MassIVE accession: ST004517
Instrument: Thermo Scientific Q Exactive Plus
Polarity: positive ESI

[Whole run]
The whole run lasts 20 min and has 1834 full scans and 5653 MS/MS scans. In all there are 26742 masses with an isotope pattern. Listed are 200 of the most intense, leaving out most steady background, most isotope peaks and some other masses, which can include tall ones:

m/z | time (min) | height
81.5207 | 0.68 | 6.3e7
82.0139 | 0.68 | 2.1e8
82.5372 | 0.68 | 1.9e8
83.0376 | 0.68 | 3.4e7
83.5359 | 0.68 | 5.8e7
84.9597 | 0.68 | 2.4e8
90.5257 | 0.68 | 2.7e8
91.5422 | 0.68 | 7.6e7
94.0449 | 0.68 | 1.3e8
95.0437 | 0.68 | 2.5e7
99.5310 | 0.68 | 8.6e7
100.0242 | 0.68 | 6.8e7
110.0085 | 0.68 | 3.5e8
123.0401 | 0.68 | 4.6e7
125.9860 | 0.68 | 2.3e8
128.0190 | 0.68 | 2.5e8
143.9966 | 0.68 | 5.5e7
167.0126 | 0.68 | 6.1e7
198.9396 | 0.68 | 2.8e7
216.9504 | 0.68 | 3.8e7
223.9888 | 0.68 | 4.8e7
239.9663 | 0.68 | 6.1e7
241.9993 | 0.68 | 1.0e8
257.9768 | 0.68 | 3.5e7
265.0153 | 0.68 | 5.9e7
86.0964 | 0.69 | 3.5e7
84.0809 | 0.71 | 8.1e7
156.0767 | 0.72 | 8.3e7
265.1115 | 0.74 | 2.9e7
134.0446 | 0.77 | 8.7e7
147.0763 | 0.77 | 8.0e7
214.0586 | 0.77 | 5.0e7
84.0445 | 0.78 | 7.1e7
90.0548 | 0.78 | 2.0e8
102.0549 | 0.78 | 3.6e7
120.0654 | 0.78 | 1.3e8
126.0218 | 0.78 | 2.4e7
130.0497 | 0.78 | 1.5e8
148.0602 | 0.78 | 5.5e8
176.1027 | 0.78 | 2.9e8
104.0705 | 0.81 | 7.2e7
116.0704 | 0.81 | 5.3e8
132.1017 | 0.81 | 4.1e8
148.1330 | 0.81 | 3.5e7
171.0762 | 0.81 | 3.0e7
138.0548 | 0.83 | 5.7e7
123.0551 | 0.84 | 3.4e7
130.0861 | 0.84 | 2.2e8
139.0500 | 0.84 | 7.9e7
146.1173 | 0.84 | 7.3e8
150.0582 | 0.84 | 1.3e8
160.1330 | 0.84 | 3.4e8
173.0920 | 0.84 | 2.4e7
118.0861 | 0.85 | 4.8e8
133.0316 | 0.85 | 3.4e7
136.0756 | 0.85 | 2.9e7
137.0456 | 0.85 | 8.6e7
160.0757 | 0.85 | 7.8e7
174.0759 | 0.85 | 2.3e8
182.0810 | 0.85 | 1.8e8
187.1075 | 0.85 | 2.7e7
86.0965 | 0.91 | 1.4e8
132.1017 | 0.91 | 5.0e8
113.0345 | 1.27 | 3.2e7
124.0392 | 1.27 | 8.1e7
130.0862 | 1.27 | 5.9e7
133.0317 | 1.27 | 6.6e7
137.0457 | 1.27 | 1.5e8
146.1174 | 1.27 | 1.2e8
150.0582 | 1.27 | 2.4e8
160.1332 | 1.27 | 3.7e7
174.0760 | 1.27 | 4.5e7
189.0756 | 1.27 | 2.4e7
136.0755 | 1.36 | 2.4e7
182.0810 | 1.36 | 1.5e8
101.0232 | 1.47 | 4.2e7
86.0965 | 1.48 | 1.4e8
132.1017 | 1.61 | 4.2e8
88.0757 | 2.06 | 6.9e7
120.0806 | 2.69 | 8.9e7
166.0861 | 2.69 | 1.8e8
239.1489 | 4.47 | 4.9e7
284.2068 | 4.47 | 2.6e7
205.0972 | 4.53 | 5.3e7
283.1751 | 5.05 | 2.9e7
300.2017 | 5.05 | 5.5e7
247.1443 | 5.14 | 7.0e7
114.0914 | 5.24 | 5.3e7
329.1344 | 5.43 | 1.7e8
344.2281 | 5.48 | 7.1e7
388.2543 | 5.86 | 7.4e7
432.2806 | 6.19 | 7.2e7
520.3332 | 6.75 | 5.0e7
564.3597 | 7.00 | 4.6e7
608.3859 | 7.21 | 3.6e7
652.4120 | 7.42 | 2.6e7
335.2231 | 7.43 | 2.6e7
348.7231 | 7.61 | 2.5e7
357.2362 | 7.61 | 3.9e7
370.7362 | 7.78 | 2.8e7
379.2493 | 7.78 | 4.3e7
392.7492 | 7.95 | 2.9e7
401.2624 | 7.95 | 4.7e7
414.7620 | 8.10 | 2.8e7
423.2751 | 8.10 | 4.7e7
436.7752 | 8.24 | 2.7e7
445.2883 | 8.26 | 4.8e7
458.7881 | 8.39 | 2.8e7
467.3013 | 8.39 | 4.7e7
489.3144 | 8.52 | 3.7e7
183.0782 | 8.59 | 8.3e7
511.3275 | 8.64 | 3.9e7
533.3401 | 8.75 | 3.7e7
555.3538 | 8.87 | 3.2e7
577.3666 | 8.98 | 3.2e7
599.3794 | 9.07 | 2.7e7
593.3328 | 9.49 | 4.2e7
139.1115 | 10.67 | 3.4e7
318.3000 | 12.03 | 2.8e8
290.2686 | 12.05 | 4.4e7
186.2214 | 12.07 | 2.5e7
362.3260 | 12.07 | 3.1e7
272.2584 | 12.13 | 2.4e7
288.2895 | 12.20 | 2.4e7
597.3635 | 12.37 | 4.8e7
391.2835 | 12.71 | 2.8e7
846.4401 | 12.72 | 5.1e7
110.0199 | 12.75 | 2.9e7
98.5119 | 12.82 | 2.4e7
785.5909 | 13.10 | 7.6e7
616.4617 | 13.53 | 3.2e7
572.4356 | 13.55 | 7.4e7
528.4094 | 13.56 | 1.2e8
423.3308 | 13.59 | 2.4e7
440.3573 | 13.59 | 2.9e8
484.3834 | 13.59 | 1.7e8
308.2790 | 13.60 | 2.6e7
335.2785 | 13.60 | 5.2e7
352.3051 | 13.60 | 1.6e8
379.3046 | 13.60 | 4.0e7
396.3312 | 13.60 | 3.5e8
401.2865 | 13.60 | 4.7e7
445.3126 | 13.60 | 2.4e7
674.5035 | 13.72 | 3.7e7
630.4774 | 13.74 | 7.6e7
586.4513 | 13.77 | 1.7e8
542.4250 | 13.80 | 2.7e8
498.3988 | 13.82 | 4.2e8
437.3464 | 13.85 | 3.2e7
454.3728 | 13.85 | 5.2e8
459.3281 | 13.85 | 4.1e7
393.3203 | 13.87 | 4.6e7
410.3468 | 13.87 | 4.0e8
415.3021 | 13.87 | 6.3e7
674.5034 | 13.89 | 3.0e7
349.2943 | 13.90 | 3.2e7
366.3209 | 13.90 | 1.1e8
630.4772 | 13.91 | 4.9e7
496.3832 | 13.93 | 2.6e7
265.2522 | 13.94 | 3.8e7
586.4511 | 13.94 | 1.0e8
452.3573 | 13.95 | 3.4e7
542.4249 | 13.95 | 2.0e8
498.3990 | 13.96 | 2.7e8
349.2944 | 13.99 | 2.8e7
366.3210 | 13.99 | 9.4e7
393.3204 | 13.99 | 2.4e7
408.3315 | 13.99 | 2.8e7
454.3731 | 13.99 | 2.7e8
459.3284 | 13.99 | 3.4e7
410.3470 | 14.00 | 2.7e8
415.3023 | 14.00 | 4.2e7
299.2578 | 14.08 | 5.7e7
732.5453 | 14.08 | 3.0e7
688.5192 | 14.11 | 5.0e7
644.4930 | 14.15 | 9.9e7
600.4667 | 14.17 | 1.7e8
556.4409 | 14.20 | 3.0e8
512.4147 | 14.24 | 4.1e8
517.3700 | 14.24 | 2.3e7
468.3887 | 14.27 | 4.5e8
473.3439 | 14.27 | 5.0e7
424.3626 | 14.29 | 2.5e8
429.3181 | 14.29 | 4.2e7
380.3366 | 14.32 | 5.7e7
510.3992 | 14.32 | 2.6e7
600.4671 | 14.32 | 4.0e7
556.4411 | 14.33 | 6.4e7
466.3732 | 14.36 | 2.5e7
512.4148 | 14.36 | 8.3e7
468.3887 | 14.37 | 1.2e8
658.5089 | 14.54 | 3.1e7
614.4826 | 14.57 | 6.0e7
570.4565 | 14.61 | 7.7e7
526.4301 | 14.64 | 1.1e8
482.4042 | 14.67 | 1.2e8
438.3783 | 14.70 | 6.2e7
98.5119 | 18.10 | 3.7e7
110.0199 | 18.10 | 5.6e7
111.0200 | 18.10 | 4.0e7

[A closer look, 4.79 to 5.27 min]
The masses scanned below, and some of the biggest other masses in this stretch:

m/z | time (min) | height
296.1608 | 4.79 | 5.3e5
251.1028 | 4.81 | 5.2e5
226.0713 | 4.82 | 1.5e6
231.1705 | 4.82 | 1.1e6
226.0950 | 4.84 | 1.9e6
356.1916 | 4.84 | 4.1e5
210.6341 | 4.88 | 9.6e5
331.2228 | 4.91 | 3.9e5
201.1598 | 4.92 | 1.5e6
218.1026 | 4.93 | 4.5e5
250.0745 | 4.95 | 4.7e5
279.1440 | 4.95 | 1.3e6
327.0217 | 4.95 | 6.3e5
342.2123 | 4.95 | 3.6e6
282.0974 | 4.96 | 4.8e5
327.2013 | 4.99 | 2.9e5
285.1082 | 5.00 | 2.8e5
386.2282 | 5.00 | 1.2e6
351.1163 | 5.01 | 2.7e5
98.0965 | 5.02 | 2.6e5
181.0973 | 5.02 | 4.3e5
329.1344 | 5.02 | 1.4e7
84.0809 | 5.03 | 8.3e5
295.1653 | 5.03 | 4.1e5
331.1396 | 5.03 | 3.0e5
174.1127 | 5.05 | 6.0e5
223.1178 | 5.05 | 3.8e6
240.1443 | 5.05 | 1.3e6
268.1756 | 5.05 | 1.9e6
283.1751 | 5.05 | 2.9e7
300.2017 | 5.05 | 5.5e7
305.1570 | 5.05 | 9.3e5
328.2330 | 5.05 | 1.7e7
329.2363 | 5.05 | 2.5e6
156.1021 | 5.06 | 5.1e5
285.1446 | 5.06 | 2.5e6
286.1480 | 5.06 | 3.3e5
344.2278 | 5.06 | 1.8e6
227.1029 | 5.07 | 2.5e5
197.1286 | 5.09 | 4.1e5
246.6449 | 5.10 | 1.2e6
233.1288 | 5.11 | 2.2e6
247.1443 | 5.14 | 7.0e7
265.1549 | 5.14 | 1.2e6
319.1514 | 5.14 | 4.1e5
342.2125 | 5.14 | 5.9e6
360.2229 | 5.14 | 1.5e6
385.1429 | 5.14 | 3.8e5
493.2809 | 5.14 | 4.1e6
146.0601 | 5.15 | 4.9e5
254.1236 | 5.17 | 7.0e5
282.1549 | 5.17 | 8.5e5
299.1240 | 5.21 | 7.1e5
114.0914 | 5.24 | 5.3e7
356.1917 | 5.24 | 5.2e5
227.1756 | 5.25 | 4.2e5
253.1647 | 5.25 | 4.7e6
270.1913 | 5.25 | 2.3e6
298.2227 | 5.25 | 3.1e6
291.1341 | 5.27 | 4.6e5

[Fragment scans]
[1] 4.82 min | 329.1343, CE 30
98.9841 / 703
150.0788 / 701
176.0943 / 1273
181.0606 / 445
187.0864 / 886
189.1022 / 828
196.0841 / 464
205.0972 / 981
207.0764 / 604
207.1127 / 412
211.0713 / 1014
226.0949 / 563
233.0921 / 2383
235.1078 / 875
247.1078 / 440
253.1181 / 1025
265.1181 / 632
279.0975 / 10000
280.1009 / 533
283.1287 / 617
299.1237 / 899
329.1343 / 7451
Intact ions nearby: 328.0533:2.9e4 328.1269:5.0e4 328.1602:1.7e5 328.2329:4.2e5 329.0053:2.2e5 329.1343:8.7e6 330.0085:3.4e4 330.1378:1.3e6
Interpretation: Likely formula C14H20N2O7 ([M+H]+, ion C14H21N2O7+). Class: Carboxylic acids and derivatives.
Structure candidates for C14H20N2O7 [M+H]+, most likely first: CC=C(NC1=C(OC)C(=NCC(=O)O)CC(O)(CO)C1)C(=O)O (0.21) | COC1=C(NC(C(=O)O)C(C)O)C=C(CO)CC1=NCC(=O)O (in silico) (0.07) | something else (0.72)
Annotated peaks: 329.1343 = C14H21N2O7+ (precursor) | 299.1237 = C13H19N2O6+ loss of CH2O | 283.1287 = C13H19N2O5+ loss of CH2O2 | 279.0975 = C13H15N2O5+ | 265.1181 = C13H17N2O4+ loss of CH2O2 + H2O | 253.1181 = C12H17N2O4+ loss of C2H4O3 | 247.1078 = C13H15N2O3+ | 235.1078 = C12H15N2O3+ loss of C2H6O4 | 233.0921 = C12H13N2O3+ | 211.0713 = C9H11N2O4+ | 207.1127 = C11H15N2O2+ | 207.0764 = C10H11N2O3+ | 205.0972 = C11H13N2O2+ | 189.1022 = C11H13N2O+ | 187.0864 = C11H11N2O+ | 181.0606 = C8H9N2O3+ | 176.0943 = C10H12N2O+•

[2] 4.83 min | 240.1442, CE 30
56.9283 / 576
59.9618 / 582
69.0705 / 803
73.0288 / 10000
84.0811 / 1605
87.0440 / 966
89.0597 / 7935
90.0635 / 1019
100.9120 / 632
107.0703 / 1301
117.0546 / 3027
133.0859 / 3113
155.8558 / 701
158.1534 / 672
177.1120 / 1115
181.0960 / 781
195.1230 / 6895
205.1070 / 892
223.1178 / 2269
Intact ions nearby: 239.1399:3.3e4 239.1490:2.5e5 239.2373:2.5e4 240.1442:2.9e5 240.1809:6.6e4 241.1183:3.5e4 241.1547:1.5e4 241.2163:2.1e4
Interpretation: Ion formula C9H22NO6+; adduct and structure open. Class: Carboxylic acids and derivatives.
Annotated peaks: 223.1178 = C9H19O6+ loss of NH3 | 205.1070 = C9H17O5+ loss of H2O + NH3 | 195.1230 = C8H19O5+ loss of CH3NO | 177.1120 = C8H17O4+ loss of CH5NO2 | 117.0546 = C5H9O3+ | 107.0703 = C4H11O3+ | 89.0597 = C4H9O2+ | 87.0440 = C4H7O2+ | 73.0288 = C3H5O2+ | 69.0705 = C5H9+

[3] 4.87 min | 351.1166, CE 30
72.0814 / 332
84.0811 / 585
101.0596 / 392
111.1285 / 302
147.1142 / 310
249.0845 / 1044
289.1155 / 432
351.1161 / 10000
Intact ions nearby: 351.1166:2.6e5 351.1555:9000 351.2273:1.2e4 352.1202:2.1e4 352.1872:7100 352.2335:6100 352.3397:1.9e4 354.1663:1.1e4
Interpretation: Elutes with scan 1, and the two masses fit one molecule, C14H20N2O7, as [M+H]+ there and [M+Na]+ here. So this ion is probably C14H20N2NaO7+.
Annotated peaks: 351.1161 = C14H20N2NaO7+ (precursor) | 289.1155 = C13H18N2NaO4+ loss of CH2O3 | 249.0845 = C10H14N2NaO4+ | 101.0596 = C5H9O2+ | 84.0811 = C5H10N+ | 72.0814 = C4H10N+

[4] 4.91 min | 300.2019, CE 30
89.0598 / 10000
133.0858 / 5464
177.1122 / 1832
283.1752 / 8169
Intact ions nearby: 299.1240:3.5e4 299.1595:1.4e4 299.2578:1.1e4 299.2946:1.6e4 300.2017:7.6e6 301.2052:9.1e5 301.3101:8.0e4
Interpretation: [M+NH4]+ of C12H26O7: Hexaethylene glycol, OCCOCCOCCOCCOCCOCCO. Class: Organooxygen compounds.
Structure candidates for C12H26O7 [M+NH4]+, most likely first: Hexaethylene glycol, OCCOCCOCCOCCOCCOCCO (0.95) | something else (0.05)
Annotated peaks: 283.1752 = C12H27O7+ loss of NH3 | 89.0598 = C4H9O2+ from *CCOCCO

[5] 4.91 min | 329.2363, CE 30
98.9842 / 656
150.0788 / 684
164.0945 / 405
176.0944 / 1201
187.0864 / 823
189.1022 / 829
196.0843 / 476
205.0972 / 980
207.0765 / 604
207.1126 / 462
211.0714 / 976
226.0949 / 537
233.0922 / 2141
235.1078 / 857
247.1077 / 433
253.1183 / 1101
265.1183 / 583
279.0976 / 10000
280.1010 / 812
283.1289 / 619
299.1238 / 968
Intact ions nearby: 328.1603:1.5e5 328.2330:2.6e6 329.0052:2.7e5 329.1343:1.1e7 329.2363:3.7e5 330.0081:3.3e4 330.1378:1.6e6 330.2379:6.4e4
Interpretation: Ion formula probably C14H34NO7+. What was isolated is the M+1 isotope of that ion. The spectrum may be mixed.

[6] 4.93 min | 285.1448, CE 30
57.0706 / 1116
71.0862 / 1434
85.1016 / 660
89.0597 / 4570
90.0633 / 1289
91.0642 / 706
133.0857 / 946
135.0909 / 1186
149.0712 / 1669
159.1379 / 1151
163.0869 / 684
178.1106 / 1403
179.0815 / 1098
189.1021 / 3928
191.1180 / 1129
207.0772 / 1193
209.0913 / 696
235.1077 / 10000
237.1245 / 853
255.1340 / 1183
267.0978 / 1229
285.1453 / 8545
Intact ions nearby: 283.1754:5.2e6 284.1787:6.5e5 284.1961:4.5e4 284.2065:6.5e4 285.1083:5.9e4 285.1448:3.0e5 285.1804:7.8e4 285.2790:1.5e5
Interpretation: Likely formula C13H20N2O5 ([M+H]+, ion C13H21N2O5+). This scan alone may not settle the call. The spectrum may be mixed.
Annotated peaks: 285.1453 = C13H21N2O5+ (precursor) | 255.1340 = C12H19N2O4+ loss of CH2O | 235.1077 = C12H15N2O3+ | 209.0913 = C10H13N2O3+ loss of C3H8O2 | 207.0772 = C10H11N2O3+ | 191.1180 = C11H15N2O+ loss of C2H6O4 | 189.1021 = C11H13N2O+ | 179.0815 = C9H11N2O2+ | 178.1106 = C10H14N2O+• | 163.0869 = C9H11N2O+ | 159.1379 = C9H19O2+ | 149.0712 = C8H9N2O+ | 135.0909 = C8H11N2+ | 89.0597 = C4H9O2+ | 85.1016 = C6H13+ | 71.0862 = C5H11+ | 57.0706 = C4H9+

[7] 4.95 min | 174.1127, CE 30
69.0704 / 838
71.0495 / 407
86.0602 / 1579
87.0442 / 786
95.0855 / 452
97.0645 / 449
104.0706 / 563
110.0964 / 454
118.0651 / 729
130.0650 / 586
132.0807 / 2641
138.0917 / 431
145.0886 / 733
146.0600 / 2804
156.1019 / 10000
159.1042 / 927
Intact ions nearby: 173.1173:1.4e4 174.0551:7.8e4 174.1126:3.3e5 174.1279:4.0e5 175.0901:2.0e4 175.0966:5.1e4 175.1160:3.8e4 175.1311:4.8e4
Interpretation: Ion formula C8H16NO3+; adduct and structure open.
Structure candidates for C8H15NO3 [M+H]+, most likely first: swainsonine, OC1CN2CCCC(O)C2C1O (0.36) | 1,2,3,5,6,7,8,8a-octahydroindolizine-1,7,8-triol, OC1CCN2CCC(O)C2C1O (0.13) | Croalbinecine, OCC1C(O)CN2CCC(O)C12 (0.06) | something else (0.45)
Annotated peaks: 156.1019 = C8H14NO2+ loss of H2O | 138.0917 = C8H12NO+ loss of 2 H2O | 110.0964 = C7H12N+ loss of CH2O2 + H2O | 104.0706 = C4H10NO2+ loss of C4H6O | 97.0645 = C6H9O+ loss of C2H7NO2 | 95.0855 = C7H11+ loss of CH5NO3 | 87.0442 = C4H7O2+ loss of C4H9NO | 86.0602 = C4H8NO+ loss of C4H8O2 | 71.0495 = C4H7O+ | 69.0704 = C5H9+

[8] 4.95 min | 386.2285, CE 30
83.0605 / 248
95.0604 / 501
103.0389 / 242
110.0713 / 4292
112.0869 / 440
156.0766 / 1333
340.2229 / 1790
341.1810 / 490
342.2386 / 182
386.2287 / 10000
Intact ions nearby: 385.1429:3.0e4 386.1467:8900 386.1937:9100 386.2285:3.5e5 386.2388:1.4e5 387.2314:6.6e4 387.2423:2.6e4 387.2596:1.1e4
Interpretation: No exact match. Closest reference: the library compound, CCCCCC(C)NC(Cc1cnc[nH]1)C(=O)O ([M+H]+ 254.1863), shifted by +132.0423 (+C5H8O4). Ion C18H32N3O6+, neutral C18H31N3O6. The scaffold is a hypothesis.
Annotated peaks: 386.2287 = C18H32N3O6+ (precursor) | 342.2386 = C17H32N3O4+ loss of CO2 | 340.2229 = C17H30N3O4+ loss of CH2O2 | 156.0766 = C6H10N3O2+ | 112.0869 = C5H10N3+ | 110.0713 = C5H8N3+ | 95.0604 = C5H7N2+ | 83.0605 = C4H7N2+

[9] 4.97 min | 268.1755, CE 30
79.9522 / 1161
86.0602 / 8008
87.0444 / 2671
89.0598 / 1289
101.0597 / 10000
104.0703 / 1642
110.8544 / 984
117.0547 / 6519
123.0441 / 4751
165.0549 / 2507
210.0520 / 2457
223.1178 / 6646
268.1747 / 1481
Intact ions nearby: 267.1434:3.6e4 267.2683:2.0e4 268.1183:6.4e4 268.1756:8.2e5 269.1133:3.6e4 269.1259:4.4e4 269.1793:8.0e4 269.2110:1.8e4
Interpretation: Ion formula C11H26NO6+; adduct and structure open.
Annotated peaks: 268.1747 = C11H26NO6+ (precursor) | 223.1178 = C9H19O6+ loss of C2H7N | 123.0441 = C7H7O2+ | 117.0547 = C5H9O3+ | 101.0597 = C5H9O2+ | 89.0598 = C4H9O2+ | 87.0444 = C4H7O2+

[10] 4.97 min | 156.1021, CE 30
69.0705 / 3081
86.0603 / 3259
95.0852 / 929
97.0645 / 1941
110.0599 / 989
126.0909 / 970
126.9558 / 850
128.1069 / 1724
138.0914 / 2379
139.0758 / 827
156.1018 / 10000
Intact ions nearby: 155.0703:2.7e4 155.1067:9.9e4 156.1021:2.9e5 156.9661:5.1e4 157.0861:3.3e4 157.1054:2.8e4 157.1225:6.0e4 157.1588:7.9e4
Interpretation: Ion formula C8H14NO2+; adduct and structure open.
Annotated peaks: 156.1018 = C8H14NO2+ (precursor) | 139.0758 = C8H11O2+ loss of NH3 | 138.0914 = C8H12NO+ loss of H2O | 128.1069 = C7H14NO+ loss of CO | 126.0909 = C7H12NO+ loss of CH2O | 110.0599 = C6H8NO+ loss of C2H6O | 97.0645 = C6H9O+ loss of C2H5NO | 95.0852 = C7H11+ loss of CH3NO2 | 86.0603 = C4H8NO+ loss of C4H6O | 69.0705 = C5H9+ loss of C3H5NO2

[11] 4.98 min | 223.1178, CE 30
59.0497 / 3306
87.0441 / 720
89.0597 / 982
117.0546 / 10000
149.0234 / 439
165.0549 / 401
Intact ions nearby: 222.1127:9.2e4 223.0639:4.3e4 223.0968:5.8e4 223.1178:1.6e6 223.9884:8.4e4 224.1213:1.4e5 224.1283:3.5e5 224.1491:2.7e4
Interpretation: Likely formula C9H18O6 ([M+H]+, ion C9H19O6+).
Structure candidates for C9H18O6 [M+H]+, most likely first: methyl 2-[2-[2-(2-hydroxyethoxy)ethoxy]ethoxy]acetate, COC(=O)COCCOCCOCCO (0.09) | 2-[2-(2-hydroxyethoxy)ethoxy]ethyl 2-methoxyacetate, COCC(=O)OCCOCCOCCO (0.04) | something else (0.87)
Annotated peaks: 117.0546 = C5H9O3+ | 89.0597 = C4H9O2+ | 87.0441 = C4H7O2+ | 59.0497 = C3H7O+

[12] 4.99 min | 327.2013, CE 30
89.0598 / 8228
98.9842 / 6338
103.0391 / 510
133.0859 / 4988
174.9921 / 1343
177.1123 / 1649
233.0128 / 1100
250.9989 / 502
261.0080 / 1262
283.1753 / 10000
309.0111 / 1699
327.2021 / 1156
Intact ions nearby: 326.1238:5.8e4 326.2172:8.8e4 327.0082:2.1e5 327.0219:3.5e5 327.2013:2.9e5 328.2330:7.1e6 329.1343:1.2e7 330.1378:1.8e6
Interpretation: [M+H]+ of C14H30O8: heptaethylene glycol, OCCOCCOCCOCCOCCOCCOCCO. Class: Organooxygen compounds.
Structure candidates for C14H30O8 [M+H]+, most likely first: heptaethylene glycol, OCCOCCOCCOCCOCCOCCOCCO (0.92) | something else (0.08)
Annotated peaks: 327.2021 = C14H31O8+ (precursor) | 283.1753 = C12H27O7+ loss of C2H4O | 177.1123 = C8H17O4+ from *CCOCCOCCOCCO | 103.0391 = C4H7O3+ | 89.0598 = C4H9O2+ from *CCOCCO

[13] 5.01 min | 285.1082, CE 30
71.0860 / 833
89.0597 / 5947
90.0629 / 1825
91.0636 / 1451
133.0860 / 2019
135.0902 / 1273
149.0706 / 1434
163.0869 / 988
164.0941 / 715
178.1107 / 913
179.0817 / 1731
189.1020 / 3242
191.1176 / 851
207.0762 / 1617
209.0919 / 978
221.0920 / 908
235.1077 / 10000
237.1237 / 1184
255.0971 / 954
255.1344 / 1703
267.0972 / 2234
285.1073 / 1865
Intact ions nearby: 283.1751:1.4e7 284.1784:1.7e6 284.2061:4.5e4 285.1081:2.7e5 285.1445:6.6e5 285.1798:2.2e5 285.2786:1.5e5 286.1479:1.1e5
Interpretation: Ion formula probably C12H17N2O6+. The spectrum may be mixed.
Annotated peaks: 285.1073 = C12H17N2O6+ (precursor) | 267.0972 = C12H15N2O5+ loss of H2O | 255.0971 = C11H15N2O5+ loss of CH2O | 221.0920 = C11H13N2O3+ loss of CH2O2 + H2O | 209.0919 = C10H13N2O3+ loss of C2H4O3 | 207.0762 = C10H11N2O3+ loss of C2H6O3 | 189.1020 = C11H13N2O+ loss of CH4O5 | 179.0817 = C9H11N2O2+ | 163.0869 = C9H11N2O+ | 149.0706 = C8H9N2O+ | 89.0597 = C4H9O2+ | 71.0860 = C5H11+

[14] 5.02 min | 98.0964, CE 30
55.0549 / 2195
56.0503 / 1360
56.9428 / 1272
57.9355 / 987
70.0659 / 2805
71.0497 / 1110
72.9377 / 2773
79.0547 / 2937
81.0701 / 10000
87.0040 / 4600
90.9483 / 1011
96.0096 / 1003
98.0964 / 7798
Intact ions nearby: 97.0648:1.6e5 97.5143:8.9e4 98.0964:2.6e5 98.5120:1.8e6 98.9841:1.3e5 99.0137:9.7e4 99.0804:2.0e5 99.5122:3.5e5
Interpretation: Ion formula C6H12N+; adduct and structure open.
Annotated peaks: 98.0964 = C6H12N+ (precursor) | 81.0701 = C6H9+ loss of NH3 | 70.0659 = C4H8N+ loss of C2H4 | 56.0503 = C3H6N+ loss of C3H6 | 55.0549 = C4H7+ loss of C2H5N

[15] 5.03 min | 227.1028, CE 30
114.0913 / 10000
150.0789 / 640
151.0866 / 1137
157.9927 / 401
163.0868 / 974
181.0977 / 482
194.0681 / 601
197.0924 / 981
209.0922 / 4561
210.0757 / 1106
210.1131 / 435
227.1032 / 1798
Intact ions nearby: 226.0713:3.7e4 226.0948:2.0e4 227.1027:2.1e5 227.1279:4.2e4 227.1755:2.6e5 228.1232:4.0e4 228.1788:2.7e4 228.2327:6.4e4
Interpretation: Likely formula C10H14N2O4 ([M+H]+, ion C10H15N2O4+).
Structure candidates for C10H14N2O4 [M+H]+, most likely first: 2,5-bis(2-hydroxyethylamino)cyclohexa-2,5-diene-1,4-dione, O=C1C=C(NCCO)C(=O)C=C1NCCO (0.13) | something else (0.87)
Annotated peaks: 227.1032 = C10H15N2O4+ (precursor) | 210.0757 = C10H12NO4+ loss of NH3 | 209.0922 = C10H13N2O3+ loss of H2O | 197.0924 = C9H13N2O3+ loss of CH2O | 181.0977 = C9H13N2O2+ loss of CH2O2 | 163.0868 = C9H11N2O+ loss of CH2O2 + H2O | 151.0866 = C8H11N2O+ loss of C2H4O3 | 114.0913 = C6H12NO+

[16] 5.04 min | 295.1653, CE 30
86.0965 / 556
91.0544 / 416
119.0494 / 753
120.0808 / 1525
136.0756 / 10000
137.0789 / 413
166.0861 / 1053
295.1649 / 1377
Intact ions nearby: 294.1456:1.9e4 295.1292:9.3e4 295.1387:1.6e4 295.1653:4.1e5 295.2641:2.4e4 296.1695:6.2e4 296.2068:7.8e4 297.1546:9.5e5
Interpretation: [M+H]+, C15H22N2O4, CC(C)CC(NC(=O)C(N)Cc1ccc(O)cc1)C(=O)O, H-Tyr-Leu-OH [level 2] Regioisomers cannot be ruled out by MS2.
Annotated peaks: 295.1649 = C15H23N2O4+ (precursor) | 166.0861 = C9H12NO2+ | 136.0756 = C8H10NO+ | 120.0808 = C8H10N+ | 119.0494 = C8H7O+ | 91.0544 = C7H7+ | 86.0965 = C5H12N+

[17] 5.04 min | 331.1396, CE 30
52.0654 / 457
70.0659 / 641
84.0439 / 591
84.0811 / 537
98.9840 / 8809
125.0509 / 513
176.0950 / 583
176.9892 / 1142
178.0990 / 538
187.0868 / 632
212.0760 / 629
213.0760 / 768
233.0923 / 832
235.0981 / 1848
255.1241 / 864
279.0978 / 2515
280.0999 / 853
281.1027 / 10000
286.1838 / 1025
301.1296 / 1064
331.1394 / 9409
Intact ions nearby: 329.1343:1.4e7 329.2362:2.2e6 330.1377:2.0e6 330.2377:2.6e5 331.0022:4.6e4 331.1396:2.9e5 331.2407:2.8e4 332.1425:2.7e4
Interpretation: Losses from the precursor: CH2O to 301.1296. By mass alone: 84.0811 C5H10N+, 84.0439 C4H6NO+, 70.0659 C4H8N+.

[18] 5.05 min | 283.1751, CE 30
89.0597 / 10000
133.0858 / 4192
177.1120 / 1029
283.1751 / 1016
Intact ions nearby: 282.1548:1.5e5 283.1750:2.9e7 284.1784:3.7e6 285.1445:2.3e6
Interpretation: Comes out with scan 4, and together they fit one molecule, C12H26O7, as [M+NH4]+ there and [M+H]+ here. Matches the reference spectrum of Hexaethylene glycol. Formula C12H26O7, ion [M+H]+, structure OCCOCCOCCOCCOCCOCCO. Compound class: Organic oxygen compounds > Organooxygen compounds.
Annotated peaks: 283.1751 = C12H27O7+ (precursor) | 177.1120 = C8H17O4+ from *CCOCCOCCOCCO | 89.0597 = C4H9O2+ from *CCOCCO

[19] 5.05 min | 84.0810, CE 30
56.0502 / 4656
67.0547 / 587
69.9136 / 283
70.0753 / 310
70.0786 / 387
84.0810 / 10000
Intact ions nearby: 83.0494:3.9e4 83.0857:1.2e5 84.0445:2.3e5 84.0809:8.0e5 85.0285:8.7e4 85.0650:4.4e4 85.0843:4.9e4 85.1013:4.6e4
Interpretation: Ion formula C5H10N+; adduct and structure open.
Structure candidates for C5H9N [M+H]+, most likely first: 2-ethylidenecyclopropan-1-amine, CC=C1CC1N (0.12) | 1,2,3,6-Tetrahydropyridine, C1=CCNCC1 (0.07) | 2-Methylbutyronitrile, CCC(C)C#N (0.06) | something else (0.75)
Annotated peaks: 84.0810 = C5H10N+ (precursor) | 67.0547 = C5H7+ loss of NH3 | 56.0502 = C3H6N+ loss of C2H4

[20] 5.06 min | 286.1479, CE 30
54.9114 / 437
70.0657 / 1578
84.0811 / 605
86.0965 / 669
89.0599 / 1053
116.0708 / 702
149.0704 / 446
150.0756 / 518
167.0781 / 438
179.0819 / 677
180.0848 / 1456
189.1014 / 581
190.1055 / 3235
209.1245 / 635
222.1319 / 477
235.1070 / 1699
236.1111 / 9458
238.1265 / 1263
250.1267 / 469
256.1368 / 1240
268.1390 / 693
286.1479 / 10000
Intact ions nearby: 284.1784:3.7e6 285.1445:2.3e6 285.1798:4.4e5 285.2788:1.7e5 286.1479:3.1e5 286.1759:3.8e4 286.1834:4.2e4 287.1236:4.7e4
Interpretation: Losses from the precursor: CH2O to 256.1368. By mass alone: 116.0708 C5H10NO2+, 89.0599 C4H9O2+, 86.0965 C5H12N+, 84.0811 C5H10N+, 70.0657 C4H8N+. Commonly read as 70.0657 (proline immonium), though other structures fit.

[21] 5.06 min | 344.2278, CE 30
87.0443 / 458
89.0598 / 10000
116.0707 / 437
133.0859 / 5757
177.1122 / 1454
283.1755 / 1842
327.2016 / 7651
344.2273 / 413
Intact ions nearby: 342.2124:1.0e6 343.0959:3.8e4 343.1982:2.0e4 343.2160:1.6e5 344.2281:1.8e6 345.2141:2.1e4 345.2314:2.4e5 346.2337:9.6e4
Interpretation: [M+NH4]+ of C14H30O8: heptaethylene glycol, OCCOCCOCCOCCOCCOCCOCCO. Class: Organooxygen compounds.
Structure candidates for C14H30O8 [M+NH4]+, most likely first: heptaethylene glycol, OCCOCCOCCOCCOCCOCCOCCO (0.95) | something else (0.05)
Annotated peaks: 344.2273 = C14H34NO8+ (precursor) | 327.2016 = C14H31O8+ loss of NH3 | 283.1755 = C12H27O7+ from *OCCOCCOCCOCCOCCOCCO | 177.1122 = C8H17O4+ from *CCOCCOCCOCCO | 89.0598 = C4H9O2+ from *CCOCCO | 87.0443 = C4H7O2+

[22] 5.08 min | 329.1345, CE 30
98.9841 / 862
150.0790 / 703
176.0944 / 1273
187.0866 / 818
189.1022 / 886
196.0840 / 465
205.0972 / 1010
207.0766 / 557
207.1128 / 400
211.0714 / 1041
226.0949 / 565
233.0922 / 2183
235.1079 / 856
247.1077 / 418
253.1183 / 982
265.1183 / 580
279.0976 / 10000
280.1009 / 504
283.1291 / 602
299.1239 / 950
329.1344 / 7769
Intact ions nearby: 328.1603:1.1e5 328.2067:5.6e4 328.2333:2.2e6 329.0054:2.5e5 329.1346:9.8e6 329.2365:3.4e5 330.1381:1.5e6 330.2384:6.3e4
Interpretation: Likely formula C14H20N2O7 ([M+H]+, ion C14H21N2O7+). Class: Carboxylic acids and derivatives.
Structure candidates for C14H20N2O7 [M+H]+, most likely first: CC=C(NC1=C(OC)C(=NCC(=O)O)CC(O)(CO)C1)C(=O)O (0.21) | COC1=C(NC(C(=O)O)C(C)O)C=C(CO)CC1=NCC(=O)O (in silico) (0.07) | something else (0.72)
Annotated peaks: 329.1344 = C14H21N2O7+ (precursor) | 299.1239 = C13H19N2O6+ loss of CH2O | 283.1291 = C13H19N2O5+ loss of CH2O2 | 279.0976 = C13H15N2O5+ | 265.1183 = C13H17N2O4+ loss of CH2O2 + H2O | 253.1183 = C12H17N2O4+ loss of C2H4O3 | 247.1077 = C13H15N2O3+ | 235.1079 = C12H15N2O3+ loss of C2H6O4 | 233.0922 = C12H13N2O3+ | 211.0714 = C9H11N2O4+ | 207.1128 = C11H15N2O2+ | 207.0766 = C10H11N2O3+ | 205.0972 = C11H13N2O2+ | 189.1022 = C11H13N2O+ | 187.0866 = C11H11N2O+ | 176.0944 = C10H12N2O+•

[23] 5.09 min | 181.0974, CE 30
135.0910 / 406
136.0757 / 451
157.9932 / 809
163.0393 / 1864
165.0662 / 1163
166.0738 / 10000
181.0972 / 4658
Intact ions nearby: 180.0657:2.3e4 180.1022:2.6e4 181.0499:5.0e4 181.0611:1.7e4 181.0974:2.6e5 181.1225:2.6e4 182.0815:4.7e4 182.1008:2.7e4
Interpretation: Ion formula C9H13N2O2+; adduct and structure open.
Annotated peaks: 181.0972 = C9H13N2O2+ (precursor) | 166.0738 = C8H10N2O2+• | 165.0662 = C8H9N2O2+ loss of CH4 | 136.0757 = C8H10NO+ loss of CH3NO | 135.0910 = C8H11N2+ loss of CH2O2

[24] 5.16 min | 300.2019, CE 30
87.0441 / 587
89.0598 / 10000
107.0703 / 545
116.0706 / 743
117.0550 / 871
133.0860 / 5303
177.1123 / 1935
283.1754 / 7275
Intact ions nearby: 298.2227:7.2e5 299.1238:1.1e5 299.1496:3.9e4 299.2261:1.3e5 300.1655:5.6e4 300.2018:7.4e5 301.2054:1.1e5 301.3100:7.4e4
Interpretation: [M+NH4]+ of C12H26O7: Hexaethylene glycol, OCCOCCOCCOCCOCCOCCO.
Structure candidates for C12H26O7 [M+NH4]+, most likely first: Hexaethylene glycol, OCCOCCOCCOCCOCCOCCO (0.92) | something else (0.08)
Annotated peaks: 283.1754 = C12H27O7+ loss of NH3 | 117.0550 = C5H9O3+ | 107.0703 = C4H11O3+ from *OCCOCCO | 89.0598 = C4H9O2+ from *CCOCCO | 87.0441 = C4H7O2+

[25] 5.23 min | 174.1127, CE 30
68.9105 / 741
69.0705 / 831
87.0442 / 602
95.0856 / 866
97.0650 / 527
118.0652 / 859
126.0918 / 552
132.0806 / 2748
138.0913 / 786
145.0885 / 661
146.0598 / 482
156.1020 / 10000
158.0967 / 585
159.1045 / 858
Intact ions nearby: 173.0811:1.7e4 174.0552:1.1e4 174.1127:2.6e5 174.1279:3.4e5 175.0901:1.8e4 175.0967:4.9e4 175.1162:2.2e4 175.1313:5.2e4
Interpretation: Likely formula C8H15NO3 ([M+H]+, ion C8H16NO3+).
Annotated peaks: 156.1020 = C8H14NO2+ loss of H2O | 138.0913 = C8H12NO+ loss of 2 H2O | 126.0918 = C7H12NO+ loss of CH4O2 | 97.0650 = C6H9O+ loss of C2H7NO2 | 95.0856 = C7H11+ loss of CH5NO3 | 87.0442 = C4H7O2+ loss of C4H9NO | 69.0705 = C5H9+

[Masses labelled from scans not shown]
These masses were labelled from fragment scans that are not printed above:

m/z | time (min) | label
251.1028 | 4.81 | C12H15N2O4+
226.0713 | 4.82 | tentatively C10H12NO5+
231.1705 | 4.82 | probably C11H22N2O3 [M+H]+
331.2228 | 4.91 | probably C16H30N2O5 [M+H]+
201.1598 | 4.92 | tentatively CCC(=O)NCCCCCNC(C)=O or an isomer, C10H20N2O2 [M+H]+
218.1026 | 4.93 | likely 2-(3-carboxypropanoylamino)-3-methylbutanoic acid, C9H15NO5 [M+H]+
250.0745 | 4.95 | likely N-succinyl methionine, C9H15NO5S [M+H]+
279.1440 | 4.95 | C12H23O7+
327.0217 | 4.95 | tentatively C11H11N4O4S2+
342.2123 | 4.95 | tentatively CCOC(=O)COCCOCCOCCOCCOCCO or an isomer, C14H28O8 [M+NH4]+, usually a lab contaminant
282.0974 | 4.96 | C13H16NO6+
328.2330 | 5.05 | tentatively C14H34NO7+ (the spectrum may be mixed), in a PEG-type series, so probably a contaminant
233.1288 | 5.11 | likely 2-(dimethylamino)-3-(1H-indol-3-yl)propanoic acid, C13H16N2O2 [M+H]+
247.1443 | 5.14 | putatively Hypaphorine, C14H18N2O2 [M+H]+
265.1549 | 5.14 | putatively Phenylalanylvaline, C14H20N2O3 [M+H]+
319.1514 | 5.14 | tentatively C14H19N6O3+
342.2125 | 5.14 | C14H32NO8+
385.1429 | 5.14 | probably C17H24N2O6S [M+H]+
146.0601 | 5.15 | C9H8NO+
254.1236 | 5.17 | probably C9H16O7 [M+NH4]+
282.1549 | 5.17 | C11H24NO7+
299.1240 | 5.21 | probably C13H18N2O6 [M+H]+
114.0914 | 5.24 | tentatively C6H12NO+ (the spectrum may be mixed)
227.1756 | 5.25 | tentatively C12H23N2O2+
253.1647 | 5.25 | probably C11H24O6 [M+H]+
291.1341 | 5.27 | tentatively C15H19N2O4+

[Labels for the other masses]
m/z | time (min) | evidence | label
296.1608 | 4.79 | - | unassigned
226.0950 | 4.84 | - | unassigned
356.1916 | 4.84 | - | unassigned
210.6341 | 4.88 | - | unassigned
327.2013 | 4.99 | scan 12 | heptaethylene glycol, C14H30O8 [M+H]+, usually a lab contaminant
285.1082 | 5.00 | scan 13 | tentatively C12H17N2O6+ (the spectrum may be mixed)
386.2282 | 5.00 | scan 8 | probably C18H31N3O6 [M+H]+
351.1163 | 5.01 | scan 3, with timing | probably [M+Na]+ of the molecule that gives 329.1344 (C14H20N2O7)
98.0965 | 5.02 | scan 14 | C6H12N+
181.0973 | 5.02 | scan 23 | C9H13N2O2+
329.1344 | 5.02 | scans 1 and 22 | probably C14H20N2O7 [M+H]+
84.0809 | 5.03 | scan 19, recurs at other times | C5H10N+ (perhaps background, or a peak's tail)
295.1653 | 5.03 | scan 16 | putatively H-Tyr-Leu-OH or an isomer, C15H22N2O4 [M+H]+
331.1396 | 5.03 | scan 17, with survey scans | probably an isotope peak of 329.1344
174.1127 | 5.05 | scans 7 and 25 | probably C8H15NO3 [M+H]+
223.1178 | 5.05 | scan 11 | probably C9H18O6 [M+H]+
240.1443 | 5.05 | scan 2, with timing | probably [M+NH4]+ of the molecule that gives 223.1178 (C9H18O6)
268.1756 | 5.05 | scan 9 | C11H26NO6+
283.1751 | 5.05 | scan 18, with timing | probably [M+H]+ of the molecule that gives 300.2017 (Hexaethylene glycol), usually a lab contaminant
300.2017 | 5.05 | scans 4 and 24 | Hexaethylene glycol, C12H26O7 [M+NH4]+, usually a lab contaminant
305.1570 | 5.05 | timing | probably [M+Na]+ of the molecule that gives 300.2017 (Hexaethylene glycol), usually a lab contaminant
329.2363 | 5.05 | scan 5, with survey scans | probably an isotope peak of 328.2330
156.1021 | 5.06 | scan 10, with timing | probably [M+H-H2O]+ of the molecule that gives 174.1127 (C8H15NO3)
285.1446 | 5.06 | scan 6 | probably C13H20N2O5 [M+H]+ (the spectrum may be mixed)
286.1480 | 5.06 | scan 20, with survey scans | probably an isotope peak of 285.1446
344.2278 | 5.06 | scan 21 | heptaethylene glycol, C14H30O8 [M+NH4]+, usually a lab contaminant
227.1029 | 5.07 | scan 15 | probably C10H14N2O4 [M+H]+
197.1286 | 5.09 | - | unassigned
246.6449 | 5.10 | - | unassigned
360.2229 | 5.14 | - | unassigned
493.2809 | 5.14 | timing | probably [2M+H]+ of the molecule that gives 247.1443 (putatively Hypaphorine)
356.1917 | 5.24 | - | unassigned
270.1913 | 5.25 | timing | probably [M+NH4]+ of the molecule that gives 253.1647 (C11H24O6)
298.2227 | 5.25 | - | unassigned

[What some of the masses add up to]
- At 5.02 min, 2 masses probably come from one molecule, C14H20N2O7: 329.1344 [M+H]+ and 351.1163 [M+Na]+.
- At 5.05 min, 3 masses probably come from one molecule, Hexaethylene glycol (C12H26O7), usually a lab contaminant: 300.2017 [M+NH4]+, 283.1751 [M+H]+ and 305.1570 [M+Na]+.
- At 5.05 min, 2 masses probably come from one molecule, C9H18O6: 223.1178 [M+H]+ and 240.1443 [M+NH4]+.
- At 5.05 min, 2 masses probably come from one molecule, C8H15NO3: 174.1127 [M+H]+ and 156.1021 [M+H-H2O]+.
- At 5.14 min, 2 masses probably come from one molecule, putatively Hypaphorine (C14H18N2O2): 247.1443 [M+H]+ and 493.2809 [2M+H]+.
- At 5.25 min, 2 masses probably come from one molecule, C11H24O6: 253.1647 [M+H]+ and 270.1913 [M+NH4]+.